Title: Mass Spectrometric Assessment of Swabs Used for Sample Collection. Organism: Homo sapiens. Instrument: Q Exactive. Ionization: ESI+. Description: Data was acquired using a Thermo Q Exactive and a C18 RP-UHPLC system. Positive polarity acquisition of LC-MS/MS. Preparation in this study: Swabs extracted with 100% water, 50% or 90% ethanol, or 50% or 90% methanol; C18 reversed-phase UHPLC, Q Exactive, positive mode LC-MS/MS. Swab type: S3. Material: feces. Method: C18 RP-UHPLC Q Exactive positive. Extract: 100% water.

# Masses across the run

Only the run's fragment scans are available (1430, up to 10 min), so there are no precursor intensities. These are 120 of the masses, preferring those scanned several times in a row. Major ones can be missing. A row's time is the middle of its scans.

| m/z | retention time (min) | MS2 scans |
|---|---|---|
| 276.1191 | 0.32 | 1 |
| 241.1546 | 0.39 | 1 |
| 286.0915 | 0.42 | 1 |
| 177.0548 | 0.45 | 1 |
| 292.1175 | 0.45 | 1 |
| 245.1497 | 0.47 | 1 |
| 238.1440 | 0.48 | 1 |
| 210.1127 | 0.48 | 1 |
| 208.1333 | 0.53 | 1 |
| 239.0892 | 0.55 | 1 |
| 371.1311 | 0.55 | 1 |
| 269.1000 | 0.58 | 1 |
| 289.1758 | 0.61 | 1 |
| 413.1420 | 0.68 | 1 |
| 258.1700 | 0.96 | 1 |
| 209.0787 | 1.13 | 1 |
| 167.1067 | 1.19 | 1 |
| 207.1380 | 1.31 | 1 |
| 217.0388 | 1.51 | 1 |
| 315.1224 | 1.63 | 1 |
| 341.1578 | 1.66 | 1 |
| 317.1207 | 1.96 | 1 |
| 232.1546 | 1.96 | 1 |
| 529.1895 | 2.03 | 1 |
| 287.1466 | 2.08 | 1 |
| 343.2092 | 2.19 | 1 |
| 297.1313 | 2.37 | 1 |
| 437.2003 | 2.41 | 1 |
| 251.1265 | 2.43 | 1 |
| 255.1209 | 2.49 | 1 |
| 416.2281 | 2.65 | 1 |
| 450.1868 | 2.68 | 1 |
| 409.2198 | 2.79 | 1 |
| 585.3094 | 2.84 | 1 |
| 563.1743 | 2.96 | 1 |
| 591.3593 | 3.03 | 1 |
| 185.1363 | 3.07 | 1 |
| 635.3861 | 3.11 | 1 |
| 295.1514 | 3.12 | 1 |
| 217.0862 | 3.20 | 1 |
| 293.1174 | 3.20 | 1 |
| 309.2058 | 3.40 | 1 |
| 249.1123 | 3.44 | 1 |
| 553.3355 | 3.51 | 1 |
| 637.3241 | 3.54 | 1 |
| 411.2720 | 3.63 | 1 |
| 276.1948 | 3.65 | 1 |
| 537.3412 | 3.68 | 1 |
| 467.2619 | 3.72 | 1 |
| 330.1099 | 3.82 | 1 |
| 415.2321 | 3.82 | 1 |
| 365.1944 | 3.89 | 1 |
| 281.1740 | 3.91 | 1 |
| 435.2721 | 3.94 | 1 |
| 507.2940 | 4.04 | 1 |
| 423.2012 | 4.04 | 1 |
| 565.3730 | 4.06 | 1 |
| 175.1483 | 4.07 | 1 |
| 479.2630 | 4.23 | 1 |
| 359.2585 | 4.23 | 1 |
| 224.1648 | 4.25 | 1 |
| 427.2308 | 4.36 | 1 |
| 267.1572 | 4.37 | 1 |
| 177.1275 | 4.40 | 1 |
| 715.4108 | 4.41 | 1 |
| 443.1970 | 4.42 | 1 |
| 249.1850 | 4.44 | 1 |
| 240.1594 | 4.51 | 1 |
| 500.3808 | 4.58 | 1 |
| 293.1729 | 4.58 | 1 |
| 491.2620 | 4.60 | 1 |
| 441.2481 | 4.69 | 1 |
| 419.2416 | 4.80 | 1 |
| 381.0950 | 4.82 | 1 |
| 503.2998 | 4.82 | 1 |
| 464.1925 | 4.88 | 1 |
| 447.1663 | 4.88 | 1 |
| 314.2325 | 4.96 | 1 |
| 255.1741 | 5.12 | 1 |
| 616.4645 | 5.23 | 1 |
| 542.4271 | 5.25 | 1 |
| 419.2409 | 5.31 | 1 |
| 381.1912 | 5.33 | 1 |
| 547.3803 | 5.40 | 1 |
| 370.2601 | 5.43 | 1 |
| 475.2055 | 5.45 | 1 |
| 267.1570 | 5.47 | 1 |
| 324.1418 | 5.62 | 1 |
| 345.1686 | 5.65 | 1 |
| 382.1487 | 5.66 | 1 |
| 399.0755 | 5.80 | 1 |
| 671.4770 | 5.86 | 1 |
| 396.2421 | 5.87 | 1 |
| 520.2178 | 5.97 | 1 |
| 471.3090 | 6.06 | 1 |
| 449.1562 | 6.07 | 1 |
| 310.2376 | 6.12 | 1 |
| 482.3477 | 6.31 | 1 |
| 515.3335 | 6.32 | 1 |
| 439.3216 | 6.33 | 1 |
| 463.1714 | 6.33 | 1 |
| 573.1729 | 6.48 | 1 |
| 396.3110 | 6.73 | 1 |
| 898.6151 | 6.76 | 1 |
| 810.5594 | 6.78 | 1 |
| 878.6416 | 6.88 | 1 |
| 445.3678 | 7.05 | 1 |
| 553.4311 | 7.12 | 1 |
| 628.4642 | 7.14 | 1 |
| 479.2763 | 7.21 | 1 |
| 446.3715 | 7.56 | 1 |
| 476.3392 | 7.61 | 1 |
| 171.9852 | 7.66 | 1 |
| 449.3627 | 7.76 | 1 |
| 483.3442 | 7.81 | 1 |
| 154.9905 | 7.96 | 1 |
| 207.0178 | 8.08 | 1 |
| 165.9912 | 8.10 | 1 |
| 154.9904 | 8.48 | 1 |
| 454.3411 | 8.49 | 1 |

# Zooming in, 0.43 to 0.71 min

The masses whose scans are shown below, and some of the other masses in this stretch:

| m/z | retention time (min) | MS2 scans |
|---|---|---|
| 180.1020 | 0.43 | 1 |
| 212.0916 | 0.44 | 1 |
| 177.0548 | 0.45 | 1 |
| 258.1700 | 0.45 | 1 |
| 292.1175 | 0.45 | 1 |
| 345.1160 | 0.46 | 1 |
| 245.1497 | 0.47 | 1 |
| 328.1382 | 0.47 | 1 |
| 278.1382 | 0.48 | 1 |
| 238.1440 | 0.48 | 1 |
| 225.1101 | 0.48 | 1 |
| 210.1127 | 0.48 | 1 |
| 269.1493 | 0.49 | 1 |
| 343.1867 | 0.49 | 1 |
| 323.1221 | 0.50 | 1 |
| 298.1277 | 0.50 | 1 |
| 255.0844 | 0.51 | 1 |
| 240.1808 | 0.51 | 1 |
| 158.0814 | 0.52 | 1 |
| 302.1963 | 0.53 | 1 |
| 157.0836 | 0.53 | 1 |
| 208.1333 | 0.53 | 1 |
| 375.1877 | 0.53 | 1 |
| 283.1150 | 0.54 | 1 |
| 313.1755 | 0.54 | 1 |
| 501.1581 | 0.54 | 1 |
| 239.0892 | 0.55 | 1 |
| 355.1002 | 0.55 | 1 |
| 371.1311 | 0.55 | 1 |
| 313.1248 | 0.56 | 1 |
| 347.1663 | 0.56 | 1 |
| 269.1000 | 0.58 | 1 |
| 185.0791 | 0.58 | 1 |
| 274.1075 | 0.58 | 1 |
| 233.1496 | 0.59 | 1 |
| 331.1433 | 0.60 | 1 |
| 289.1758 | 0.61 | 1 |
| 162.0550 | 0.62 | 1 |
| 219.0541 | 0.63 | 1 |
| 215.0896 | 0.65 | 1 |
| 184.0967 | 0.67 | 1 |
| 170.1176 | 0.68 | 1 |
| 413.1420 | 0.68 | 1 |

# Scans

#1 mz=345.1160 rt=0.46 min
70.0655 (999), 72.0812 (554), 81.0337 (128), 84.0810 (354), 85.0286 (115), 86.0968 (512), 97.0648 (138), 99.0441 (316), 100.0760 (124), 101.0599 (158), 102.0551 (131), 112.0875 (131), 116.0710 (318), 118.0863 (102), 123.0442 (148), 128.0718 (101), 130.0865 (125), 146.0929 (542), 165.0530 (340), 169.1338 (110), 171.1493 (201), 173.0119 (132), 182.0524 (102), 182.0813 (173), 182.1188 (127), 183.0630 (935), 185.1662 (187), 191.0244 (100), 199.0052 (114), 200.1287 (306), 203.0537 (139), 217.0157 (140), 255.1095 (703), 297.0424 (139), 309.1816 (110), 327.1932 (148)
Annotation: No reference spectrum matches. No confident formula. Losses from the precursor: C6H10O5 to 183.0630, C6H12O6 to 165.0530. Low-mass fragments fit 146.0929 C5H12N3O2+, 130.0865 C6H12NO2+, 123.0442 C7H7O2+, 118.0863 C5H12NO2+, 116.0710 C5H10NO2+, 102.0551 C4H8NO2+, 101.0599 C5H9O2+, 100.0760 C5H10NO+, 99.0441 C5H7O2+, 97.0648 C6H9O+, 86.0968 C5H12N+, 85.0286 C4H5O2+, 84.0810 C5H10N+, 81.0337 C5H5O+, 72.0812 C4H10N+, 70.0655 C4H8N+. Possible markers: 86.0968 (leucine or isoleucine immonium), 84.0810 (lysine or pipecolate immonium), 70.0655 (proline immonium).

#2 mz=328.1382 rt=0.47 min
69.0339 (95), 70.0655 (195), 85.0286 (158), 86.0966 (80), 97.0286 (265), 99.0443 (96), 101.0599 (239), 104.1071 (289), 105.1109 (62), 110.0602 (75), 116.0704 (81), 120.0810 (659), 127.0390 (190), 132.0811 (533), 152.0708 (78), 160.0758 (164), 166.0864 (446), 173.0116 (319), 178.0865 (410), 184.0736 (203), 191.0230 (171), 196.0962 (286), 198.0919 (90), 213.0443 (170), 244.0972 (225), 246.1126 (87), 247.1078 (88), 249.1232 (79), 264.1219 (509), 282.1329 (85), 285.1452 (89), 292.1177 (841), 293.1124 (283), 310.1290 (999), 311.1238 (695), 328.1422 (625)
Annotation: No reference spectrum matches. No confident formula. Losses from the precursor: H2O to 310.1290, 2 H2O to 292.1177, CH2O2 + H2O to 264.1219, C6H10O5 to 166.0864. Low-mass fragments fit 152.0708 C8H10NO2+, 132.0811 C9H10N+, 127.0390 C6H7O3+, 120.0810 C8H10N+, 116.0704 C5H10NO2+, 110.0602 C6H8NO+, 104.1071 C5H14NO+, 101.0599 C5H9O2+, 99.0443 C5H7O2+, 97.0286 C5H5O2+, 86.0966 C5H12N+, 85.0286 C4H5O2+, 70.0655 C4H8N+, 69.0339 C4H5O+. Possible markers: 120.0810 (phenylalanine immonium), 104.1071 (choline), 70.0655 (proline immonium).

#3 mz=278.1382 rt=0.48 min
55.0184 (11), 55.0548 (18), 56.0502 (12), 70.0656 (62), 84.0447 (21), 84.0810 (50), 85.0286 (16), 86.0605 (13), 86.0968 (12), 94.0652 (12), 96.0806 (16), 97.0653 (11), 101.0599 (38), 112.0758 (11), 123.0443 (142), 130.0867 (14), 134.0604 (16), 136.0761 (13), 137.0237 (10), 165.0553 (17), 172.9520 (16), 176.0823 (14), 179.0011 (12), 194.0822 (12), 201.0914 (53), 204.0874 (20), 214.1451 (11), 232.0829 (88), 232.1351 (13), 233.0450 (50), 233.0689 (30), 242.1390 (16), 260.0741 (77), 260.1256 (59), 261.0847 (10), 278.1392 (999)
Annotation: Best ion formula, uncertain: C15H20NO4+. Estimated probability 0.61.
Peak formulas, by exact mass: 278.1392: precursor; 201.0914: C13H13O2+ loss of C2H7NO2; 194.0822: C10H12NO3+ loss of C5H8O; 165.0553: C9H9O3+; 137.0237: C7H5O3+; 136.0761: C8H10NO+; 134.0604: C8H8NO+; 130.0867: C6H12NO2+; 123.0443: C7H7O2+; 112.0758: C6H10NO+; 101.0599: C5H9O2+; 97.0653: C6H9O+; 96.0806: C6H10N+; 94.0652: C6H8N+; 86.0968: C5H12N+; 86.0605: C4H8NO+; 85.0286: C4H5O2+; 84.0810: C5H10N+; 84.0447: C4H6NO+; 70.0656: C4H8N+; 56.0502: C3H6N+; 55.0548: C4H7+; 55.0184: C3H3O+

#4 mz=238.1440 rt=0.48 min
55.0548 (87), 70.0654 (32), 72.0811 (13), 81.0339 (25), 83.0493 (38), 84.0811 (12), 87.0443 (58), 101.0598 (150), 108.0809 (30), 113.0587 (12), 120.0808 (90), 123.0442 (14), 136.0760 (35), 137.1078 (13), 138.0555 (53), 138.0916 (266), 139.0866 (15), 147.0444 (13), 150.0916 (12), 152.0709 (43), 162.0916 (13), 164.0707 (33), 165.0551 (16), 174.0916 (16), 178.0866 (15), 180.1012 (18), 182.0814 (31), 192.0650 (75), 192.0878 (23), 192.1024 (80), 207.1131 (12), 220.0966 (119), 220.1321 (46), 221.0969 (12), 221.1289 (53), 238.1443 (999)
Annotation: C13H20NO3+; most likely C13H19NO3 as [M+H]+. No structure assigned. A better scan would help confirm this. Estimated probability 0.75.
Peak formulas, by exact mass: 238.1443: precursor; 192.1024: C11H14NO2+ loss of C2H6O; 182.0814: C9H12NO3+ loss of C4H8; 178.0866: C10H12NO2+ loss of C3H8O; 174.0916: C11H12NO+; 165.0551: C9H9O3+ loss of C4H11N; 164.0707: C9H10NO2+ loss of C4H10O; 162.0916: C10H12NO+ loss of C3H8O2; 152.0709: C8H10NO2+ loss of C5H10O; 150.0916: C9H12NO+ loss of C4H8O2; 138.0916: C8H12NO+; 138.0555: C7H8NO2+; 136.0760: C8H10NO+; 123.0442: C7H7O2+; 120.0808: C8H10N+; 108.0809: C7H10N+; 101.0598: C5H9O2+; 87.0443: C4H7O2+; 84.0811: C5H10N+; 83.0493: C5H7O+; 81.0339: C5H5O+; 72.0811: C4H10N+; 70.0654: C4H8N+; 55.0548: C4H7+
Chance of each structure for C13H19NO3 [M+H]+: 7-Angelylretronecine, CC=C(C)C(=O)OC1CCN2CC=C(CO)C12 (0.23); CC=C(C)C(=O)OCC1=CCC2CCC(O)N12 (0.05); CC=C(C)C(=O)OCC1=CCN2CC(O)CC12 (0.03); other (0.69)

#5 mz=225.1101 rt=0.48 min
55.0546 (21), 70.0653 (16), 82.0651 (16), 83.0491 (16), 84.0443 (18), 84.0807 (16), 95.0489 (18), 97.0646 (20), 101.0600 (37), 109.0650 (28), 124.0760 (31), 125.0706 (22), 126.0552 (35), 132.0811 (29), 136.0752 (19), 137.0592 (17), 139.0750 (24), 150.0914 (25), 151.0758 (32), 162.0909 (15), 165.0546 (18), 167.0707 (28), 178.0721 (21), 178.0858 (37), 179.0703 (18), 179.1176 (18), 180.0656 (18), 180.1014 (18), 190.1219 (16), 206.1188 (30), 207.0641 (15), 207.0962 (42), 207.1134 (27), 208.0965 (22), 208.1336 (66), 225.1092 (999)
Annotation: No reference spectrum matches. No confident formula. Low-mass fragments fit 150.0914 C9H12NO+, 132.0811 C9H10N+, 101.0600 C5H9O2+, 84.0807 C5H10N+, 83.0491 C5H7O+, 82.0651 C5H8N+, 70.0653 C4H8N+, 55.0546 C4H7+. Possible markers: 84.0807 (lysine or pipecolate immonium), 70.0653 (proline immonium).

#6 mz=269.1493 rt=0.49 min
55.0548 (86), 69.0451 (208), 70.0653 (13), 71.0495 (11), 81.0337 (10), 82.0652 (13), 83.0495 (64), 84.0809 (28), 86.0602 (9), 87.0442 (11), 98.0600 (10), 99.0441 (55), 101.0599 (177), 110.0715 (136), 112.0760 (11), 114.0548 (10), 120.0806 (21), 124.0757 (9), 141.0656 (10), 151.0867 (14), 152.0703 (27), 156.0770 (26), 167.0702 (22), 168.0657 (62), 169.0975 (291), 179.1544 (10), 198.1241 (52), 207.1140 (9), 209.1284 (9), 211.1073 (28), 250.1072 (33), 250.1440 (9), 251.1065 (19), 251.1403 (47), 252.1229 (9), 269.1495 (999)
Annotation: Best ion formula, uncertain: C13H21N2O4+. This ion alone may not settle the call. Estimated probability 0.83.
Peak formulas, by exact mass: 269.1495: precursor; 251.1403: C13H19N2O3+ loss of H2O; 211.1073: C10H15N2O3+ loss of C3H6O; 169.0975: C8H13N2O2+; 168.0657: C8H10NO3+; 167.0702: C9H11O3+; 152.0703: C8H10NO2+; 151.0867: C8H11N2O+; 120.0806: C8H10N+; 101.0599: C5H9O2+; 99.0441: C5H7O2+; 84.0809: C5H10N+; 83.0495: C5H7O+; 82.0652: C5H8N+; 70.0653: C4H8N+; 69.0451: C3H5N2+; 55.0548: C4H7+

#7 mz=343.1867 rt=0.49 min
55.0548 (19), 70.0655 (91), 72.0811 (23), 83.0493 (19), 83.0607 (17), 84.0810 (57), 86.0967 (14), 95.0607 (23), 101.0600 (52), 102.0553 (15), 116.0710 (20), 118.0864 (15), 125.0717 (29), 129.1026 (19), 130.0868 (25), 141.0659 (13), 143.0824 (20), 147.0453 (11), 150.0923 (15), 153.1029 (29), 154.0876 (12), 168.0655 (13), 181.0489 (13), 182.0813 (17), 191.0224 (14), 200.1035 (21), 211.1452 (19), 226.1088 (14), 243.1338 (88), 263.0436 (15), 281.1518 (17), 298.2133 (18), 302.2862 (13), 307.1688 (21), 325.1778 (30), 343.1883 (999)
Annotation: Best ion formula, uncertain: C16H27N2O6+. A better scan would help confirm this. Estimated probability 0.84.
Peak formulas, by exact mass: 343.1883: precursor; 243.1338: C11H19N2O4+; 211.1452: C11H19N2O2+; 182.0813: C9H12NO3+; 168.0655: C8H10NO3+; 153.1029: C8H13N2O+; 150.0923: C9H12NO+; 147.0453: C9H7O2+; 143.0824: C6H11N2O2+; 141.0659: C6H9N2O2+; 130.0868: C6H12NO2+; 129.1026: C6H13N2O+; 125.0717: C6H9N2O+; 118.0864: C5H12NO2+; 116.0710: C5H10NO2+; 102.0553: C4H8NO2+; 101.0600: C5H9O2+; 95.0607: C5H7N2+; 86.0967: C5H12N+; 84.0810: C5H10N+; 83.0607: C4H7N2+; 83.0493: C5H7O+; 72.0811: C4H10N+; 70.0655: C4H8N+; 55.0548: C4H7+

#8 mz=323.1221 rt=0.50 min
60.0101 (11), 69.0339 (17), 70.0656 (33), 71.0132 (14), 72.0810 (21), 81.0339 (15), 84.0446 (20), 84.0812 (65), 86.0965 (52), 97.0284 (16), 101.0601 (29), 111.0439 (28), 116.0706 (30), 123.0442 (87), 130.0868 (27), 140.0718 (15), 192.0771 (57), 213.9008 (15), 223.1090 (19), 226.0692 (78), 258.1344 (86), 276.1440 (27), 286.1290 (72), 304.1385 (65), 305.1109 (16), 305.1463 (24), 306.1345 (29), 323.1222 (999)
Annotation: Best ion formula, uncertain: C13H20N2NaO6+. This ion alone may not settle the call. Estimated probability 0.55.
Peak formulas, by exact mass: 323.1222: precursor; 305.1109: C13H18N2NaO5+ loss of H2O; 286.1290: C13H20NO6+ loss of NNa; 258.1344: C12H20NO5+ loss of CNNaO; 226.0692: C8H13NNaO5+ loss of C5H7NO; 223.1090: C11H15N2O3+; 140.0718: C7H10NO2+; 130.0868: C6H12NO2+; 123.0442: C7H7O2+; 116.0706: C5H10NO2+; 111.0439: C6H7O2+; 101.0601: C5H9O2+; 97.0284: C5H5O2+; 86.0965: C5H12N+; 84.0812: C5H10N+; 84.0446: C4H6NO+; 81.0339: C5H5O+; 72.0810: C4H10N+; 71.0132: C3H3O2+; 70.0656: C4H8N+; 69.0339: C4H5O+

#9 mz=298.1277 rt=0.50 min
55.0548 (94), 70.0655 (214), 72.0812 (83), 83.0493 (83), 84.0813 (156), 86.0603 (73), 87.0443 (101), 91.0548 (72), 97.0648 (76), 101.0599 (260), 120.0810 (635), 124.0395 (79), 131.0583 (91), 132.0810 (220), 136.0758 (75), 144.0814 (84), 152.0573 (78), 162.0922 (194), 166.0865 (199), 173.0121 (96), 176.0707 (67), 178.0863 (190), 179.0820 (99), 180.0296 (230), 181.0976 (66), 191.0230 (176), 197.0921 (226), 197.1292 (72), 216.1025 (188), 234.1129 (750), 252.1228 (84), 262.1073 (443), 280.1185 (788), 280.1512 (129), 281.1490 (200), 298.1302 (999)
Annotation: C14H20NO6+; most likely C14H19NO6 as [M+H]+. No structure assigned. Estimated probability 0.88. Likely class: Carboxylic acids and derivatives.
Peak formulas, by exact mass: 298.1302: precursor; 280.1185: C14H18NO5+ loss of H2O; 262.1073: C14H16NO4+ loss of 2 H2O; 252.1228: C13H18NO4+ loss of CH2O2; 234.1129: C13H16NO3+ loss of CH2O2 + H2O; 216.1025: C13H14NO2+; 180.0296: C8H6NO4+; 178.0863: C10H12NO2+; 176.0707: C10H10NO2+; 166.0865: C9H12NO2+; 162.0922: C10H12NO+; 144.0814: C10H10N+; 136.0758: C8H10NO+; 132.0810: C9H10N+; 124.0395: C6H6NO2+; 120.0810: C8H10N+; 101.0599: C5H9O2+; 97.0648: C6H9O+; 91.0548: C7H7+; 87.0443: C4H7O2+; 86.0603: C4H8NO+; 84.0813: C5H10N+; 83.0493: C5H7O+; 72.0812: C4H10N+; 70.0655: C4H8N+; 55.0548: C4H7+
Chance of each structure for C14H19NO6 [M+H]+: O=C(O)C(Cc1ccccc1)NCC(=O)C(O)C(O)CO (0.08); O=C(O)C(Cc1ccccc1)NCC1(O)OCC(O)C1O (0.08); other (0.84)

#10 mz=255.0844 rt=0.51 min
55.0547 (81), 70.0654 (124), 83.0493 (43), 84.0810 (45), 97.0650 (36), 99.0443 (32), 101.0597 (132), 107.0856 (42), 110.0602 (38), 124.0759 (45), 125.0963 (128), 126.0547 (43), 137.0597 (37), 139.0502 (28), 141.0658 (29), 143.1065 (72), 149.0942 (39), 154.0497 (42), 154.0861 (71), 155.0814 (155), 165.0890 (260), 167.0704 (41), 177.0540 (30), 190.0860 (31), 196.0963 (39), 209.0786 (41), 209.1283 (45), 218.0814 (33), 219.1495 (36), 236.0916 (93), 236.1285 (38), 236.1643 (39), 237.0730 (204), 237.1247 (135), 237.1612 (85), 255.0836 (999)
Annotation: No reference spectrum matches. Tentative formulas, best first: C8H11N6O4+, score 0.09. Losses from the precursor: H2O to 237.0730, CH2O2 to 209.0786. Low-mass fragments fit 139.0502 C6H7N2O2+, 125.0963 C8H13O+, 124.0759 C7H10NO+, 110.0602 C6H8NO+, 101.0597 C5H9O2+, 99.0443 C5H7O2+, 97.0650 C6H9O+, 84.0810 C5H10N+, 83.0493 C5H7O+, 70.0654 C4H8N+, 55.0547 C4H7+. Possible markers: 84.0810 (lysine or pipecolate immonium), 70.0654 (proline immonium).

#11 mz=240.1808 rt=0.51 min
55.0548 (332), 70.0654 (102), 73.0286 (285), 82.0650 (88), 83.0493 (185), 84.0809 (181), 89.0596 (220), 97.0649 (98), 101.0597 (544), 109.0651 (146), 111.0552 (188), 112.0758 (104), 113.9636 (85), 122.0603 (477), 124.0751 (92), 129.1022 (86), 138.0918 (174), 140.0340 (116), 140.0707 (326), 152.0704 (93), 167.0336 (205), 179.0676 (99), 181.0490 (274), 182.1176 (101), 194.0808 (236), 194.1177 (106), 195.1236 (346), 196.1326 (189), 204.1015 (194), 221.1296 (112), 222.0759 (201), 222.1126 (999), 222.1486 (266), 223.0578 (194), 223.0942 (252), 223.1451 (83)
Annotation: Composition C10H26NO5+; not identified further. A better scan would help confirm this.

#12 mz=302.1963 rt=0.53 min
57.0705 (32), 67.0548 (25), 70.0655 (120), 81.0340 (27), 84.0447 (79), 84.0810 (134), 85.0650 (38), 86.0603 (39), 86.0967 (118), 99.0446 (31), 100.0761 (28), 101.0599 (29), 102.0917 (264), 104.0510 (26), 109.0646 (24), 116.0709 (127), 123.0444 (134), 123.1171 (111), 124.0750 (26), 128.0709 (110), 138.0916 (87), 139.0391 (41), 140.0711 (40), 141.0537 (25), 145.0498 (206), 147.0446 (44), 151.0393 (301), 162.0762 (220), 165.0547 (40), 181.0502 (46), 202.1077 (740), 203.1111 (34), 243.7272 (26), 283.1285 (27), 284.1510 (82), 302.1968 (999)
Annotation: Best ion formula, uncertain: C15H28NO5+. Estimated probability 0.56.
Peak formulas, by exact mass: 302.1968: precursor; 202.1077: C9H16NO4+; 165.0547: C9H9O3+; 162.0762: C6H12NO4+; 151.0393: C8H7O3+; 147.0446: C9H7O2+; 145.0498: C6H9O4+; 140.0711: C7H10NO2+; 139.0391: C7H7O3+; 138.0916: C8H12NO+; 128.0709: C6H10NO2+; 123.1171: C9H15+; 123.0444: C7H7O2+; 116.0709: C5H10NO2+; 102.0917: C5H12NO+; 99.0446: C5H7O2+; 86.0967: C5H12N+; 86.0603: C4H8NO+; 85.0650: C5H9O+; 84.0810: C5H10N+; 84.0447: C4H6NO+; 70.0655: C4H8N+; 57.0705: C4H9+
Chance of each structure for C15H27NO5 [M+H]+: CC1(C)CC(O)CC(C)(C)N1CCOC(=O)CCC(=O)O (0.22); CC1(C)CC(O)CC(C)(C)N1CCOC(=O)CCOC=O (0.08); other (0.70)

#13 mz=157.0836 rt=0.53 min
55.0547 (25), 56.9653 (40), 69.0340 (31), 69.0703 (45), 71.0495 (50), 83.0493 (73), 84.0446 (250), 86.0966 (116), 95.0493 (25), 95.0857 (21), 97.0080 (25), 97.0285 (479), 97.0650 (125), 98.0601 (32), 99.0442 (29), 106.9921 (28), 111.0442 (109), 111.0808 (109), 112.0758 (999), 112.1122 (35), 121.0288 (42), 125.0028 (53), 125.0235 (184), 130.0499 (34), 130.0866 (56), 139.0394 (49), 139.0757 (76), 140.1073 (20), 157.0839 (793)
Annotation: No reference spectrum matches. No confident formula. Low-mass fragments fit 112.0758 C6H10NO+, 111.0442 C6H7O2+, 97.0285 C5H5O2+, 84.0446 C4H6NO+, 83.0493 C5H7O+. Possible markers: 84.0446 (glutamate or glutamine fragment).

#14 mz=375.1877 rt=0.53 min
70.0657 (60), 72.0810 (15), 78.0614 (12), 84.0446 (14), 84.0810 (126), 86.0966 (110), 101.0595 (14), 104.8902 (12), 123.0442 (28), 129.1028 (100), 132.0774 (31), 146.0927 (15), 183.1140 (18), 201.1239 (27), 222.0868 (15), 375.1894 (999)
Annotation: Best ion formula, uncertain: C15H27N4O7+. This ion alone may not settle the call. Estimated probability 0.60.
Peak formulas, by exact mass: 375.1894: precursor; 201.1239: C9H17N2O3+; 183.1140: C9H15N2O2+; 146.0927: C5H12N3O2+; 132.0774: C4H10N3O2+; 129.1028: C6H13N2O+; 123.0442: C7H7O2+; 101.0595: C5H9O2+; 86.0966: C5H12N+; 84.0810: C5H10N+; 84.0446: C4H6NO+; 72.0810: C4H10N+; 70.0657: C4H8N+

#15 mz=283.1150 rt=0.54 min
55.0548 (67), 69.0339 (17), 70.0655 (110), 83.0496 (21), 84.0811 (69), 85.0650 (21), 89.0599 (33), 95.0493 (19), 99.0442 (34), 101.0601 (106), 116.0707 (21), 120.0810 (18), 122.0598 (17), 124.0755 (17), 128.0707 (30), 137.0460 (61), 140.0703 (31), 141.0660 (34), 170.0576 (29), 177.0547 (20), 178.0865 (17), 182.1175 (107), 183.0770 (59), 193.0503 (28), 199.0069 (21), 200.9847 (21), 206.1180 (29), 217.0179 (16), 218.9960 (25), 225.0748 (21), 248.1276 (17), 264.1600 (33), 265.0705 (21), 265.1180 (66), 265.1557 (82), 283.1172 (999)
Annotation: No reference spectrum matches. No confident formula. Low-mass fragments fit 141.0660 C6H9N2O2+, 137.0460 C5H5N4O+, 128.0707 C6H10NO2+, 120.0810 C8H10N+, 116.0707 C5H10NO2+, 101.0601 C5H9O2+, 99.0442 C5H7O2+, 95.0493 C6H7O+, 89.0599 C4H9O2+, 85.0650 C5H9O+, 84.0811 C5H10N+, 83.0496 C5H7O+, 70.0655 C4H8N+, 69.0339 C4H5O+, 55.0548 C4H7+. Possible markers: 120.0810 (phenylalanine immonium), 89.0599 (polyethylene glycol unit), 84.0811 (lysine or pipecolate immonium).

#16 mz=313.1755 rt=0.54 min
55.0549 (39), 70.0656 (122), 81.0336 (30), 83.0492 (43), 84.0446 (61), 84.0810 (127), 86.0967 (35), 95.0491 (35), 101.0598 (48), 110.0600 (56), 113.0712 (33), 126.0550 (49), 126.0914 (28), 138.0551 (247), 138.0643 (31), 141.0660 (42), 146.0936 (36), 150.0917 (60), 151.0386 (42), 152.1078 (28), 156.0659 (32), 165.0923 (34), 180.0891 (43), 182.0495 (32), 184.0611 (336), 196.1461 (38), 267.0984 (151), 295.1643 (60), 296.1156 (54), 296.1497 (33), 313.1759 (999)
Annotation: Best ion formula, uncertain: C15H25N2O5+. Estimated probability 0.58.
Peak formulas, by exact mass: 313.1759: precursor; 296.1497: C15H22NO5+ loss of NH3; 184.0611: C8H10NO4+; 180.0891: C9H12N2O2+•; 156.0659: C7H10NO3+; 152.1078: C9H14NO+; 151.0386: C8H7O3+; 150.0917: C9H12NO+; 141.0660: C6H9N2O2+; 138.0551: C7H8NO2+; 126.0914: C7H12NO+; 126.0550: C6H8NO2+; 113.0712: C5H9N2O+; 110.0600: C6H8NO+; 101.0598: C5H9O2+; 95.0491: C6H7O+; 86.0967: C5H12N+; 84.0810: C5H10N+; 84.0446: C4H6NO+; 83.0492: C5H7O+; 81.0336: C5H5O+; 70.0656: C4H8N+; 55.0549: C4H7+

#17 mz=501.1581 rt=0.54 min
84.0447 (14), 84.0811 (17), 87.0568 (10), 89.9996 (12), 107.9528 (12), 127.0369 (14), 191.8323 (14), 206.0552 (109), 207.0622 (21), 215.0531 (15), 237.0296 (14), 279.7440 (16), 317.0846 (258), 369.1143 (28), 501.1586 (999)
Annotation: C20H30NaO13+; most likely C20H30O13 as [M+Na]+. No structure assigned. Estimated probability 0.91. Likely class: Organooxygen compounds.
Peak formulas, by exact mass: 501.1586: precursor; 317.0846: C11H18NaO9+; 215.0531: C7H12NaO6+; 207.0622: C9H12NaO4+; 206.0552: C9H11NaO4+•; 127.0369: C4H8NaO3+

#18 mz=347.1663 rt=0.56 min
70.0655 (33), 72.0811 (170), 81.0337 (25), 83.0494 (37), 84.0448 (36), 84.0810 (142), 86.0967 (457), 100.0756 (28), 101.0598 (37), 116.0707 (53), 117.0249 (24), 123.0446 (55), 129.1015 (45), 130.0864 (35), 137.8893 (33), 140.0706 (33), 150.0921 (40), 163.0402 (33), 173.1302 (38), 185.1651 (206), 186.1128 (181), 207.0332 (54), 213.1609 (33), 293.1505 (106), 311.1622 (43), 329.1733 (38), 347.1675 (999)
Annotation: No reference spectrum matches. Tentative formulas, best first: C11H27N2O10+, score 0.13. Low-mass fragments fit 140.0706 C7H10NO2+, 130.0864 C6H12NO2+, 123.0446 C7H7O2+, 116.0707 C5H10NO2+, 101.0598 C5H9O2+, 100.0756 C5H10NO+, 86.0967 C5H12N+, 84.0810 C5H10N+, 84.0448 C4H6NO+, 83.0494 C5H7O+, 81.0337 C5H5O+, 72.0811 C4H10N+, 70.0655 C4H8N+. Possible markers: 86.0967 (leucine or isoleucine immonium), 84.0810 (lysine or pipecolate immonium).

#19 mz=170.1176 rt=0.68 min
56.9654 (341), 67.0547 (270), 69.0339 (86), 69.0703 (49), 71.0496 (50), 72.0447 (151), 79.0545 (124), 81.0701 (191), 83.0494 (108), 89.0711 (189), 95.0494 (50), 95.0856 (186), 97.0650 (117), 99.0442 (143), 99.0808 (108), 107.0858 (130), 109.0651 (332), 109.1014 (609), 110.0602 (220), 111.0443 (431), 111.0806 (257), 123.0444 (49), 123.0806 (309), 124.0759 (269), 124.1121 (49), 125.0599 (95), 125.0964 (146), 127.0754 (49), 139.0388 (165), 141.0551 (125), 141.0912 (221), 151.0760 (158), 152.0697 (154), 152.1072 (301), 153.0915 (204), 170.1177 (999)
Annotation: Composition C9H16NO2+; not identified further. Estimated probability 0.96.
Peak formulas, by exact mass: 170.1177: precursor; 153.0915: C9H13O2+ loss of NH3; 152.1072: C9H14NO+ loss of H2O; 141.0912: C8H13O2+ loss of CH3N; 127.0754: C7H11O2+ loss of C2H5N; 125.0964: C8H13O+ loss of CH3NO; 125.0599: C7H9O2+ loss of C2H7N; 124.1121: C8H14N+ loss of CH2O2; 124.0759: C7H10NO+ loss of C2H6O; 123.0806: C8H11O+ loss of CH5NO; 111.0806: C7H11O+ loss of C2H5NO; 111.0443: C6H7O2+ loss of C3H9N; 110.0602: C6H8NO+ loss of C3H8O; 109.1014: C8H13+ loss of CH3NO2; 109.0651: C7H9O+ loss of C2H7NO; 107.0858: C8H11+ loss of CH5NO2; 99.0808: C6H11O+ loss of C3H5NO; 99.0442: C5H7O2+ loss of C4H9N; 97.0650: C6H9O+ loss of C3H7NO; 95.0856: C7H11+ loss of C2H5NO2; 95.0494: C6H7O+ loss of C3H9NO; 83.0494: C5H7O+ loss of C4H9NO; 81.0701: C6H9+ loss of C3H7NO2; 79.0545: C6H7+ loss of C3H9NO2; 72.0447: C3H6NO+ loss of C6H10O; 71.0496: C4H7O+ loss of C5H9NO; 69.0703: C5H9+; 69.0339: C4H5O+; 67.0547: C5H7+

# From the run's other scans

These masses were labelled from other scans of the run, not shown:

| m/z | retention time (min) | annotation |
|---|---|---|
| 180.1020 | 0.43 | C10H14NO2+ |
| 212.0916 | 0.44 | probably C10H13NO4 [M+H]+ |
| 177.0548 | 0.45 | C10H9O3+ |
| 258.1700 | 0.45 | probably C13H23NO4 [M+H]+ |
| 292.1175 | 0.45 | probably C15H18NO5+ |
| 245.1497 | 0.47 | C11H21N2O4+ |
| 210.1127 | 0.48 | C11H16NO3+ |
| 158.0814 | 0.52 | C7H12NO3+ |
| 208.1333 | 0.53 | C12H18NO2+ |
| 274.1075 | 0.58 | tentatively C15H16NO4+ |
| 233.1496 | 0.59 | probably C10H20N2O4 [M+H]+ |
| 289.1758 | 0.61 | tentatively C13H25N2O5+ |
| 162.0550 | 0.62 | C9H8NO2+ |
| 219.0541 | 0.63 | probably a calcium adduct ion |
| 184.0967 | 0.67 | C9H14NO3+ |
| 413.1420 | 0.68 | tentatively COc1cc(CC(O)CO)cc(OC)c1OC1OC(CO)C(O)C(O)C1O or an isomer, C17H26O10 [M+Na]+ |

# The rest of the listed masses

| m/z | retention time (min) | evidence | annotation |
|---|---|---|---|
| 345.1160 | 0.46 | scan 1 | unknown |
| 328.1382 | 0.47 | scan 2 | unknown |
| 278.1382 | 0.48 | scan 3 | tentatively C15H20NO4+ |
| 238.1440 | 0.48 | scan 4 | probably C13H19NO3 [M+H]+ |
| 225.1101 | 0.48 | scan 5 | unknown |
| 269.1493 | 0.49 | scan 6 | tentatively C13H21N2O4+ |
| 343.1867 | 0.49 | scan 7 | tentatively C16H27N2O6+ |
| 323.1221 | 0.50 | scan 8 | tentatively C13H20N2NaO6+ |
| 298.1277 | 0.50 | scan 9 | probably C14H19NO6 [M+H]+ |
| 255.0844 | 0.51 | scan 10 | unknown |
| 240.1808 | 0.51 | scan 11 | probably C10H26NO5+ |
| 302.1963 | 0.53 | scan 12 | tentatively C15H28NO5+ |
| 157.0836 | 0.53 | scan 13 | unknown |
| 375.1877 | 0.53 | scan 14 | tentatively C15H27N4O7+ |
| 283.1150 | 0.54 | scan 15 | unknown |
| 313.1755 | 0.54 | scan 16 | tentatively C15H25N2O5+ |
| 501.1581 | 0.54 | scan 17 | probably C20H30O13 [M+Na]+ |
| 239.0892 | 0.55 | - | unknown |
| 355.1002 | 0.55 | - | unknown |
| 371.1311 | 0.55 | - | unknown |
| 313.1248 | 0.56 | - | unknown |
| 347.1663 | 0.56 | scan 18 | unknown |
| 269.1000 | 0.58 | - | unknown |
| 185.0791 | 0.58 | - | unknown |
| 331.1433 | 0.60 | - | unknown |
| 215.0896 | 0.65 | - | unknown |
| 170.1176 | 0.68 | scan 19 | C9H16NO2+ |